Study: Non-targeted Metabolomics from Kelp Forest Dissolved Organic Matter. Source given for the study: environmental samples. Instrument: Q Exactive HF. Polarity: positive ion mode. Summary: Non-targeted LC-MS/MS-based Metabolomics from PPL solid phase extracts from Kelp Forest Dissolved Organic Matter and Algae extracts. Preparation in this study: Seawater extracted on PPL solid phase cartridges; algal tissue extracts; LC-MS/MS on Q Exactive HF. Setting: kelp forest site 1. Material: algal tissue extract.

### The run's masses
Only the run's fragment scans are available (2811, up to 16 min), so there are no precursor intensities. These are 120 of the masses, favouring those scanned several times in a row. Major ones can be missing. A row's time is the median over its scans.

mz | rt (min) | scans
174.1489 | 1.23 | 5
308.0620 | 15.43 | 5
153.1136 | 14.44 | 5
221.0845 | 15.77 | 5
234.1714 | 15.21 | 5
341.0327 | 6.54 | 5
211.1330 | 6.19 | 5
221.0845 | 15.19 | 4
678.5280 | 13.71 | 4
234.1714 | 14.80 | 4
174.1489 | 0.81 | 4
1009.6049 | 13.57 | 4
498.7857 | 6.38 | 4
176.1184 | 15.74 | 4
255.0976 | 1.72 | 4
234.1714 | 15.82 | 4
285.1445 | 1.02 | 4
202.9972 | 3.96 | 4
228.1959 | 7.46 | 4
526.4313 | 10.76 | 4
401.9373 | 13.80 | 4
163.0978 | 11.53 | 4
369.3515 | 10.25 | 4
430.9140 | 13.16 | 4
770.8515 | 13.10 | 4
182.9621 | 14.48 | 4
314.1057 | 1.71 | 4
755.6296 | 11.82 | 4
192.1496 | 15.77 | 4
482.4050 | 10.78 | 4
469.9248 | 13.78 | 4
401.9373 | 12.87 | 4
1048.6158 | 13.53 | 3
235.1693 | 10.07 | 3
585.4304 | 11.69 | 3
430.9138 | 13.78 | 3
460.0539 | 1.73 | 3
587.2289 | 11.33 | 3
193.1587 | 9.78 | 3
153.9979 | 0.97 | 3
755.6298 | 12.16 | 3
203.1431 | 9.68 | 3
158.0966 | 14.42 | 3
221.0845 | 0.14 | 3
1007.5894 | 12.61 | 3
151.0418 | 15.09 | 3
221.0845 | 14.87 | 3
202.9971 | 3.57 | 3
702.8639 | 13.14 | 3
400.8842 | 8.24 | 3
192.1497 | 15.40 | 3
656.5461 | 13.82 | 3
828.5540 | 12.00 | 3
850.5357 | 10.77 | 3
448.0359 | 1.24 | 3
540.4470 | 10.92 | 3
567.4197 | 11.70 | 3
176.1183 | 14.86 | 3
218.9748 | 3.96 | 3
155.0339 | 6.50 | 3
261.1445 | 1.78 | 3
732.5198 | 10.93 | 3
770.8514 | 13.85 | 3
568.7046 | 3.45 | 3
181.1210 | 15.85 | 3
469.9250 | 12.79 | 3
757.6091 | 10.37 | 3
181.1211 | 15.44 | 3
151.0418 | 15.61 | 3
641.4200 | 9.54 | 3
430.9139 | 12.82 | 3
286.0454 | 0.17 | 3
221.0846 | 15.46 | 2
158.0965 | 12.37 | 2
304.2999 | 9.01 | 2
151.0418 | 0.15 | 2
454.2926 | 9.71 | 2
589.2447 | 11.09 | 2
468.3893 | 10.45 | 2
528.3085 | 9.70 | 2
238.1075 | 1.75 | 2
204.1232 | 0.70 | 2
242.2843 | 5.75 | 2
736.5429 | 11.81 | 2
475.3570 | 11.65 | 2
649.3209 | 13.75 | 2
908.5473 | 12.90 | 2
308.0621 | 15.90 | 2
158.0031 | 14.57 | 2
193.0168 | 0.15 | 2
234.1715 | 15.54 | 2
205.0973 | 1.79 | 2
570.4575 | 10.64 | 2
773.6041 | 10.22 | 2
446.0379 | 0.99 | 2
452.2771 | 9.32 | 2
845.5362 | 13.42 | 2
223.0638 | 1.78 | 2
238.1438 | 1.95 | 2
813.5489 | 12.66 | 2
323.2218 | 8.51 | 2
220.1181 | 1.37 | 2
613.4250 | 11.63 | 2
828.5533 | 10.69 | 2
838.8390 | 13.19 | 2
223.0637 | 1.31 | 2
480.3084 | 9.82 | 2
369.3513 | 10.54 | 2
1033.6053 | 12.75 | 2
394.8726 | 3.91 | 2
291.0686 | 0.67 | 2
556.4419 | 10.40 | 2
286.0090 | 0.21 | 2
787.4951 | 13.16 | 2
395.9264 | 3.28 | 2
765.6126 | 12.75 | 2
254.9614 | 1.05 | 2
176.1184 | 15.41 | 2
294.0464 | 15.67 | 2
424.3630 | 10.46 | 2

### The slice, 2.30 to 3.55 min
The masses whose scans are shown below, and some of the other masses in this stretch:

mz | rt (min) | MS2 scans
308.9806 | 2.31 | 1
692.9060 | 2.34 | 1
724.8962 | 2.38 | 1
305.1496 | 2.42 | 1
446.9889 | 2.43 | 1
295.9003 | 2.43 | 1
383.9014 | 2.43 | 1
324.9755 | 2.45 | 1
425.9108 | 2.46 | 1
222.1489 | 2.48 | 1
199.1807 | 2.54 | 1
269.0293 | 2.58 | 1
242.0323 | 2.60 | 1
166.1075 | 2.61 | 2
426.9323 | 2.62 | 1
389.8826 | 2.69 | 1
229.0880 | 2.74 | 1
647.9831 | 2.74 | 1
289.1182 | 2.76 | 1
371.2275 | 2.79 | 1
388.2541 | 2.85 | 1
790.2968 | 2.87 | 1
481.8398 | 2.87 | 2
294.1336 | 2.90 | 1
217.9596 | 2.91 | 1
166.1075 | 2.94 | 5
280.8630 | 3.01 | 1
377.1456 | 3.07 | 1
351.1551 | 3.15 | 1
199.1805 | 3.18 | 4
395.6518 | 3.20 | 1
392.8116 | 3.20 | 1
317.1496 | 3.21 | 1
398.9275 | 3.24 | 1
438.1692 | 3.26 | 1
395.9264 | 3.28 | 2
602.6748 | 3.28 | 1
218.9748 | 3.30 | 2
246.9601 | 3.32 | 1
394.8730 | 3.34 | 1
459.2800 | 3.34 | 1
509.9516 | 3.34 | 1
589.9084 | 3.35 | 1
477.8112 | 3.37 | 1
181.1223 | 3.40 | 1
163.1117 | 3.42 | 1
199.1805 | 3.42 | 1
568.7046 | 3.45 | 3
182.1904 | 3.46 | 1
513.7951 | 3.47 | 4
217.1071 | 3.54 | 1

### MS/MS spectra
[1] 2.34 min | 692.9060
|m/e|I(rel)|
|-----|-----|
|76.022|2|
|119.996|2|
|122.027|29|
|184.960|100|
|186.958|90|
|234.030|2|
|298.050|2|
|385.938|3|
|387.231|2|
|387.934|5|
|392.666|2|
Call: Likely inorganic or metal-containing ion. Confidence 0.65.

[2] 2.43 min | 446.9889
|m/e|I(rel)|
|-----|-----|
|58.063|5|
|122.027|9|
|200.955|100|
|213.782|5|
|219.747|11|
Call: Likely inorganic or metal-containing ion. Confidence 0.65.

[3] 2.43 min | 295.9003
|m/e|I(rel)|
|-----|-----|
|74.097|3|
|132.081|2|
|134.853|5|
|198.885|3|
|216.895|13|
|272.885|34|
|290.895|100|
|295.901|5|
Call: Likely inorganic or metal-containing ion. Confidence 0.65.

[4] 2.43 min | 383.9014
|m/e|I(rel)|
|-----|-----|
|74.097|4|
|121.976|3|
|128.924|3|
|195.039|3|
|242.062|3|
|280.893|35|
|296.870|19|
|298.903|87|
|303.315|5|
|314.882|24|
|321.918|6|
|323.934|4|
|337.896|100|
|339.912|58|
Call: Likely inorganic or metal-containing ion. Confidence 0.65.

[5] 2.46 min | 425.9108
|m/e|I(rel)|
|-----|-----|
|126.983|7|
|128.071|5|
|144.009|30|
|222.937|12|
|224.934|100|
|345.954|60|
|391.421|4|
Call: Likely inorganic or metal-containing ion. Confidence 0.65.

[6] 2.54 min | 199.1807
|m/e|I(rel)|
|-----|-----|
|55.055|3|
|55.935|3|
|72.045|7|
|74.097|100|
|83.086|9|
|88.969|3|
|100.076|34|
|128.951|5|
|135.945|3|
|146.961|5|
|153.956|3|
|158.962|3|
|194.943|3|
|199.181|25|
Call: C11H23N2O+; most likely C11H22N2O as [M+H]+. No structure assigned. Confidence 0.97. Likely class: Organic carbonic acids and derivatives.
Structure candidates for C11H22N2O [M+H]+, most likely first:
  3-cyclohexyl-1,1-diethylurea, CCN(CC)C(=O)NC1CCCCC1, p=0.45
  other, p=0.55

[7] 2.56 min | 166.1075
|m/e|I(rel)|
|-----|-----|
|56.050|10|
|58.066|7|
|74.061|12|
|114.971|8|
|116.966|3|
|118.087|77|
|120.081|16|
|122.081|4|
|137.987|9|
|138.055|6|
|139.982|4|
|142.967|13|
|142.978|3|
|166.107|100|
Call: Ion formula C6H16NO4+; adduct and structure open. Confidence 1.00.
Structure candidates for C6H15NO4 [M+H]+, most likely first:
  2-hydroxy-N,N-bis(2-hydroxyethyl)ethanamine oxide, [O-][N+](CCO)(CCO)CCO, p=0.45
  other, p=0.55

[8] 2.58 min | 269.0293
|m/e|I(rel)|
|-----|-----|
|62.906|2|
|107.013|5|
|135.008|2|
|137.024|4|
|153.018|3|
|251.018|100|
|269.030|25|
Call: C11H9O8+; most likely C11H8O8 as [M+H]+. No structure assigned. Confidence 0.92.

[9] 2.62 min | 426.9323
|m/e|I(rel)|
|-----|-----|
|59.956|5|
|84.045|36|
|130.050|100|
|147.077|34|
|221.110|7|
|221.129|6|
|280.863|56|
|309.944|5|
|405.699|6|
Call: By mass alone: 147.077 C5H11N2O3+, 130.050 C5H8NO3+, 84.045 C4H6NO+. Commonly read as 84.045 (glutamate or glutamine fragment), though other structures fit.

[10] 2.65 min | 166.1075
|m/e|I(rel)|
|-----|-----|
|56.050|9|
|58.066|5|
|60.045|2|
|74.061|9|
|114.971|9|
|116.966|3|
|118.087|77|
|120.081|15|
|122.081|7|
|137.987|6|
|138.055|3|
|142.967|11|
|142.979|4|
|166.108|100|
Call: Ion formula C6H16NO4+; adduct and structure open. Confidence 1.00.
Structure candidates for C6H15NO4 [M+H]+, most likely first:
  2-hydroxy-N,N-bis(2-hydroxyethyl)ethanamine oxide, [O-][N+](CCO)(CCO)CCO, p=0.45
  other, p=0.55

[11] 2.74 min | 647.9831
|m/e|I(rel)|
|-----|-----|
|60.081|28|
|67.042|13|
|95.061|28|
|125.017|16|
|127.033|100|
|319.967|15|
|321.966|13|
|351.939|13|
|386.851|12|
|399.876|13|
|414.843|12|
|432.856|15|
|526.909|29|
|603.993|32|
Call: Neutral losses: CO2 to 603.993. By mass alone: 95.061 C5H7N2+.

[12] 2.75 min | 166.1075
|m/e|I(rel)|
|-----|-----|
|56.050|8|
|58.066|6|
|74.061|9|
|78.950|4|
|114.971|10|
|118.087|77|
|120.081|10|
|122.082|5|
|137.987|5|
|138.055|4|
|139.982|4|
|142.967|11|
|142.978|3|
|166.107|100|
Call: Ion formula C6H16NO4+; adduct and structure open. Confidence 1.00.
Structure candidates for C6H15NO4 [M+H]+, most likely first:
  2-hydroxy-N,N-bis(2-hydroxyethyl)ethanamine oxide, [O-][N+](CCO)(CCO)CCO, p=0.45
  other, p=0.55

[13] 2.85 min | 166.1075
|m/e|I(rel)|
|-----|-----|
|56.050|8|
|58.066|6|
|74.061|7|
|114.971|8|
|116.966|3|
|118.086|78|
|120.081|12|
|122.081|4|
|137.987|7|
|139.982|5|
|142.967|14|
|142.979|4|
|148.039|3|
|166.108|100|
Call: Ion formula C6H16NO4+; adduct and structure open. Confidence 1.00.
Structure candidates for C6H15NO4 [M+H]+, most likely first:
  2-hydroxy-N,N-bis(2-hydroxyethyl)ethanamine oxide, [O-][N+](CCO)(CCO)CCO, p=0.45
  other, p=0.55

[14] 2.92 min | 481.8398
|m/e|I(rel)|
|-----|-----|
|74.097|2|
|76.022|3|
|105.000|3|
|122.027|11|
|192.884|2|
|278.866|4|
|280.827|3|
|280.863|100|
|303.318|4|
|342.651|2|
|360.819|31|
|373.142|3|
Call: Likely inorganic or metal-containing ion. Confidence 0.80.

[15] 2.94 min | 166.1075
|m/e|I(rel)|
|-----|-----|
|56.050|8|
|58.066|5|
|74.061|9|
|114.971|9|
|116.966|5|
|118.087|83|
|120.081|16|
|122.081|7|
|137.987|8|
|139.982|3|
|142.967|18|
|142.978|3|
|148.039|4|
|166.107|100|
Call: Ion formula C6H16NO4+; adduct and structure open. Confidence 1.00.
Structure candidates for C6H15NO4 [M+H]+, most likely first:
  2-hydroxy-N,N-bis(2-hydroxyethyl)ethanamine oxide, [O-][N+](CCO)(CCO)CCO, p=0.45
  other, p=0.55

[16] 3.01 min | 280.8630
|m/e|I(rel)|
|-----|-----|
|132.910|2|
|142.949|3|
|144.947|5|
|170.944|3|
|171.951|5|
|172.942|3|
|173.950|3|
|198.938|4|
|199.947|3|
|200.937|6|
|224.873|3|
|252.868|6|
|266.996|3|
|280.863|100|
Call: Likely inorganic or metal-containing ion. Confidence 0.65.

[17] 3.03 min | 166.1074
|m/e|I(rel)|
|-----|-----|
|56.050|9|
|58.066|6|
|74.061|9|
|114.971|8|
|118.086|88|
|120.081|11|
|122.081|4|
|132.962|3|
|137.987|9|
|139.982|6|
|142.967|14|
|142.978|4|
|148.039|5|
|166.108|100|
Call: Ion formula C6H16NO4+; adduct and structure open. Confidence 1.00.
Structure candidates for C6H15NO4 [M+H]+, most likely first:
  2-hydroxy-N,N-bis(2-hydroxyethyl)ethanamine oxide, [O-][N+](CCO)(CCO)CCO, p=0.45
  other, p=0.55

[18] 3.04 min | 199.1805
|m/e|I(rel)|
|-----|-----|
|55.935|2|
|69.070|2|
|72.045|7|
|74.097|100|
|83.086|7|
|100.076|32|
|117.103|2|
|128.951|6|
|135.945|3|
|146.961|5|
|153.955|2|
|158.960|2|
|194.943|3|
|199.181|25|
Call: C11H23N2O+; most likely C11H22N2O as [M+H]+. No structure assigned. Confidence 0.94.
Structure candidates for C11H22N2O [M+H]+, most likely first:
  3-cyclohexyl-1,1-diethylurea, CCN(CC)C(=O)NC1CCCCC1, p=0.20
  other, p=0.80

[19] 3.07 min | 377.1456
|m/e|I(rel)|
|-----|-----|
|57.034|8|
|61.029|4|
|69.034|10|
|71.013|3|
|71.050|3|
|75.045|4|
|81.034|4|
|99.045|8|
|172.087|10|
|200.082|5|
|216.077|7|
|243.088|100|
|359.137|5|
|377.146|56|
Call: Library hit: Riboflavin; C17H20N4O6; [M+H]+; Cc1cc2nc3c(=O)[nH]c(=O)nc-3n(CC(O)C(O)C(O)CO)c2cc1C. Stereochemistry is not determined.

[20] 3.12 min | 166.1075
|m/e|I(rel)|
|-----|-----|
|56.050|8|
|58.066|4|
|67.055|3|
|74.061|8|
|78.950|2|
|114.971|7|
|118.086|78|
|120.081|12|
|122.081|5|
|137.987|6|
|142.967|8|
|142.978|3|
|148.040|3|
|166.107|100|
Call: Ion formula C6H16NO4+; adduct and structure open. Confidence 1.00.
Structure candidates for C6H15NO4 [M+H]+, most likely first:
  2-hydroxy-N,N-bis(2-hydroxyethyl)ethanamine oxide, [O-][N+](CCO)(CCO)CCO, p=0.45
  other, p=0.55

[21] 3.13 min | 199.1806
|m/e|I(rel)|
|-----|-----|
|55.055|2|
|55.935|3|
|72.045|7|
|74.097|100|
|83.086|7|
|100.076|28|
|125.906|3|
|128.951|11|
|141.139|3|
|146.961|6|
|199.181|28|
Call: C11H23N2O+; most likely C11H22N2O as [M+H]+. No structure assigned. Confidence 0.95.
Structure candidates for C11H22N2O [M+H]+, most likely first:
  3-cyclohexyl-1,1-diethylurea, CCN(CC)C(=O)NC1CCCCC1, p=0.20
  other, p=0.80

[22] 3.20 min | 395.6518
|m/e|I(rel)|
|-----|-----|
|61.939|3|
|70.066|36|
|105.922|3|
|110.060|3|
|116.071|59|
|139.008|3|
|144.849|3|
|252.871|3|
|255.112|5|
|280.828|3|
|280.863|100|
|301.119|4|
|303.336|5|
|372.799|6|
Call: By mass alone: 116.071 C5H10NO2+, 70.066 C4H8N+. Commonly read as 70.066 (proline immonium), though other structures fit.

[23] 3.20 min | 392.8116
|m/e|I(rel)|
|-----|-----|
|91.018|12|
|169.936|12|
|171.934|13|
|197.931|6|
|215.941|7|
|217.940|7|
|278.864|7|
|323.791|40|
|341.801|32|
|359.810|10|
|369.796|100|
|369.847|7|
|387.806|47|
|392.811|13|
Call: Likely inorganic or metal-containing ion. Confidence 0.65.

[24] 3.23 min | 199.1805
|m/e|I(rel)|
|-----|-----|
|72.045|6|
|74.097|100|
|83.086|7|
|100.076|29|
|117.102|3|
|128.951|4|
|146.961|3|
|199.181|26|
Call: C11H23N2O+; most likely C11H22N2O as [M+H]+. No structure assigned. Confidence 0.95.
Structure candidates for C11H22N2O [M+H]+, most likely first:
  3-cyclohexyl-1,1-diethylurea, CCN(CC)C(=O)NC1CCCCC1, p=0.20
  other, p=0.80

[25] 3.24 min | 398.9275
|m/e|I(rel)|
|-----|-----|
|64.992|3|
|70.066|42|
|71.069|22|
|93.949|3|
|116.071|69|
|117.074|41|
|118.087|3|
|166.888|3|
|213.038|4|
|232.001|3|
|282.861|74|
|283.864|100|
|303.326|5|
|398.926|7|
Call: By mass alone: 116.071 C5H10NO2+, 70.066 C4H8N+. Commonly read as 70.066 (proline immonium), though other structures fit.

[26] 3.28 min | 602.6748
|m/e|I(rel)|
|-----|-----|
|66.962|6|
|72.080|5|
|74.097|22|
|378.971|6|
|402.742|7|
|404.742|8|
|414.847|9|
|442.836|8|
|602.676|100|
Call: Likely inorganic or metal-containing ion. Confidence 0.65.

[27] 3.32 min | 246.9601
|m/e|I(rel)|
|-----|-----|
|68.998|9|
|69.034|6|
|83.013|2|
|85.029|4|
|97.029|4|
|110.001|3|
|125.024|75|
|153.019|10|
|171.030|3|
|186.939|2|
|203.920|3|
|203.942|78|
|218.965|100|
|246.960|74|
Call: C8H8BrO4+; most likely C8H7BrO4 as [M+H]+. No structure assigned. Confidence 0.96. Likely class: Organooxygen compounds.
Structure candidates for C8H7BrO4 [M+H]+, most likely first:
  5-bromo-2,3-dimethoxycyclohexa-2,5-diene-1,4-dione, COC1=C(OC)C(=O)C(Br)=CC1=O, p=0.16
  3-bromo-2,5-dimethoxycyclohexa-2,5-diene-1,4-dione, COC1=CC(=O)C(OC)=C(Br)C1=O, p=0.14
  COC1=CC(=O)C(Br)=C(OC)C1=O (in silico), p=0.03
  other, p=0.67

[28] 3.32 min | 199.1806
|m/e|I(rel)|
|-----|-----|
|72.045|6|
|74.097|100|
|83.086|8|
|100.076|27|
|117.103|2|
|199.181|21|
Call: C11H23N2O+; most likely C11H22N2O as [M+H]+. No structure assigned. Confidence 0.96. Likely class: Organic carbonic acids and derivatives.
Structure candidates for C11H22N2O [M+H]+, most likely first:
  3-cyclohexyl-1,1-diethylurea, CCN(CC)C(=O)NC1CCCCC1, p=0.20
  other, p=0.80

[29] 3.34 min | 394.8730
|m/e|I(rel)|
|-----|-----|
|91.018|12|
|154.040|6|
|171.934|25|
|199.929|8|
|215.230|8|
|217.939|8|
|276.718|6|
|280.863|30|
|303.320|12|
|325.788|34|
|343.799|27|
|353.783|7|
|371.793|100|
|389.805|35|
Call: Likely inorganic or metal-containing ion. Confidence 0.80.

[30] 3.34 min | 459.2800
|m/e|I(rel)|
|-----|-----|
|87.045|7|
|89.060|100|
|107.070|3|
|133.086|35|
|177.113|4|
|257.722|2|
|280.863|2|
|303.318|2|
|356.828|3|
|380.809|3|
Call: [M+H]+ of C20H42O11: decaethylene glycol, OCCOCCOCCOCCOCCOCCOCCOCCOCCOCCO. Confidence 0.90. Likely class: Organooxygen compounds.
Structure candidates for C20H42O11 [M+H]+, most likely first:
  decaethylene glycol, OCCOCCOCCOCCOCCOCCOCCOCCOCCOCCO, p=0.90
  other, p=0.10

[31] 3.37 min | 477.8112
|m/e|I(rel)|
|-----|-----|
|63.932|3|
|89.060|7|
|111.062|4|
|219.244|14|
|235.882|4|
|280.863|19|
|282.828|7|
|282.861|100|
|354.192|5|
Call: Likely inorganic or metal-containing ion. Confidence 0.65.

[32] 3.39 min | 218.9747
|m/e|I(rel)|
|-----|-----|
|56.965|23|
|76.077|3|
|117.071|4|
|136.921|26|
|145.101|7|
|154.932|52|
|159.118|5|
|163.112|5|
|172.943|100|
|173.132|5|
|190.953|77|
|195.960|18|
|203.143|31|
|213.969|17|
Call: Likely inorganic or metal-containing ion. Confidence 0.80.

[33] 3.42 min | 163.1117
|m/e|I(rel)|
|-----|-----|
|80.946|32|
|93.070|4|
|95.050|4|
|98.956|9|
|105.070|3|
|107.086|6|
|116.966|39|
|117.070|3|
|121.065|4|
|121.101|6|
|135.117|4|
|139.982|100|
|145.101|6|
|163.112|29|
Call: Best ion formula, uncertain: C11H15O+. Much of the strong signal is not assigned to this ion.

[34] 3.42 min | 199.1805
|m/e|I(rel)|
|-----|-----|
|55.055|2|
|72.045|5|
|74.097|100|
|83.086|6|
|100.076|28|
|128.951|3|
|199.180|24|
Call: C11H23N2O+; most likely C11H22N2O as [M+H]+. No structure assigned. Confidence 0.96.
Structure candidates for C11H22N2O [M+H]+, most likely first:
  3-cyclohexyl-1,1-diethylurea, CCN(CC)C(=O)NC1CCCCC1, p=0.20
  other, p=0.80

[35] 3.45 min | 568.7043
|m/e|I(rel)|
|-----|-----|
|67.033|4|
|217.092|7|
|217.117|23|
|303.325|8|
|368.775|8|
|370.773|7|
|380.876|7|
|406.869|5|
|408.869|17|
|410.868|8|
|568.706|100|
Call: Likely inorganic or metal-containing ion. Confidence 0.80.

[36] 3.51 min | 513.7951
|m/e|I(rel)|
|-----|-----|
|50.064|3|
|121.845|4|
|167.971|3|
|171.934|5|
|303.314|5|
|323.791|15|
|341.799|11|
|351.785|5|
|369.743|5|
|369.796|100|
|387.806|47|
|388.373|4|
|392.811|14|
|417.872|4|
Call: Likely inorganic or metal-containing ion. Confidence 0.80.

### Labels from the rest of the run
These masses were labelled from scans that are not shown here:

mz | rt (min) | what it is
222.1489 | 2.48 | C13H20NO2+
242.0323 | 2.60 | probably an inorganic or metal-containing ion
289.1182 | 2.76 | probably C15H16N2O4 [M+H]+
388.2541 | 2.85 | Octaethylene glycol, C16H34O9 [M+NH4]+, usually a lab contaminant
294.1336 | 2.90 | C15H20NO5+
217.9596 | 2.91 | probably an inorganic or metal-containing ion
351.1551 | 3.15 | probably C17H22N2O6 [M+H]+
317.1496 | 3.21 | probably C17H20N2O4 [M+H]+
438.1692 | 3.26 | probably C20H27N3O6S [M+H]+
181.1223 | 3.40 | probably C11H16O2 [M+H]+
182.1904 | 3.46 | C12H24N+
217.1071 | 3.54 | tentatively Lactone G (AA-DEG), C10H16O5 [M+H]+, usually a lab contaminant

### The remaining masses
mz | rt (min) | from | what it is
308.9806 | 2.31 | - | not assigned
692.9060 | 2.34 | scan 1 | probably an inorganic or metal-containing ion
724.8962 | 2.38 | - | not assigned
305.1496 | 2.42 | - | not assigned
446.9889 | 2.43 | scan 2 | probably an inorganic or metal-containing ion
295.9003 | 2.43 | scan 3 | probably an inorganic or metal-containing ion
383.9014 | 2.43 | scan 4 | probably an inorganic or metal-containing ion
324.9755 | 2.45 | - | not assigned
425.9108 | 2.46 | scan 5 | probably an inorganic or metal-containing ion
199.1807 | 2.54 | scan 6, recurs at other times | probably C11H22N2O [M+H]+ (perhaps background, or a peak's tail)
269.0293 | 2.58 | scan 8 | probably C11H8O8 [M+H]+
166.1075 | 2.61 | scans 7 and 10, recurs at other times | C6H16NO4+ (perhaps background, or a peak's tail)
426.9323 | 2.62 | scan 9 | not assigned
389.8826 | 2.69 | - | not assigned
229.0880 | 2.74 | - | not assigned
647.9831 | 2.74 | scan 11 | not assigned
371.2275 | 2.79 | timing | probably [M+H]+ of the molecule that gives 388.2541 (Octaethylene glycol), usually a lab contaminant
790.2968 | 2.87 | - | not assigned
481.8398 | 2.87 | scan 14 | probably an inorganic or metal-containing ion
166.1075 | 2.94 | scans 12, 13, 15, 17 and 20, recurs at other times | C6H16NO4+ (perhaps background, or a peak's tail)
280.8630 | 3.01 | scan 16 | probably an inorganic or metal-containing ion
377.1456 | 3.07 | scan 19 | putatively Riboflavin, C17H20N4O6 [M+H]+
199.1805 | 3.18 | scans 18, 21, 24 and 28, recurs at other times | probably C11H22N2O [M+H]+ (perhaps background, or a peak's tail)
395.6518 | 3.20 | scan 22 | not assigned
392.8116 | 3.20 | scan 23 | probably an inorganic or metal-containing ion
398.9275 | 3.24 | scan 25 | not assigned
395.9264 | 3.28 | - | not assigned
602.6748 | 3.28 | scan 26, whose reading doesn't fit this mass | not assigned
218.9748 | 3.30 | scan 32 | probably an inorganic or metal-containing ion
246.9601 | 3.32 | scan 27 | probably C8H7BrO4 [M+H]+
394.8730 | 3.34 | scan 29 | probably an inorganic or metal-containing ion
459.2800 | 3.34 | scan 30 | decaethylene glycol, C20H42O11 [M+H]+, usually a lab contaminant
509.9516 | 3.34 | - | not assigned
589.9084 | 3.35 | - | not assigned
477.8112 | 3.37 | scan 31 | probably an inorganic or metal-containing ion
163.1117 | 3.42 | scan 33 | tentatively C11H15O+ (the spectrum may be mixed)
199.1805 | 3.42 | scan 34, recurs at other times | probably C11H22N2O [M+H]+ (perhaps background, or a peak's tail)
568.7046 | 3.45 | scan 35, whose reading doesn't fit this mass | not assigned
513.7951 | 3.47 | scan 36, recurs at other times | probably an inorganic or metal-containing ion (perhaps background, or a peak's tail)

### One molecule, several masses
- At 2.85 min, 2 masses probably come from one molecule, Octaethylene glycol (C16H34O9), usually a lab contaminant: 388.2541 [M+NH4]+ and 371.2275 [M+H]+.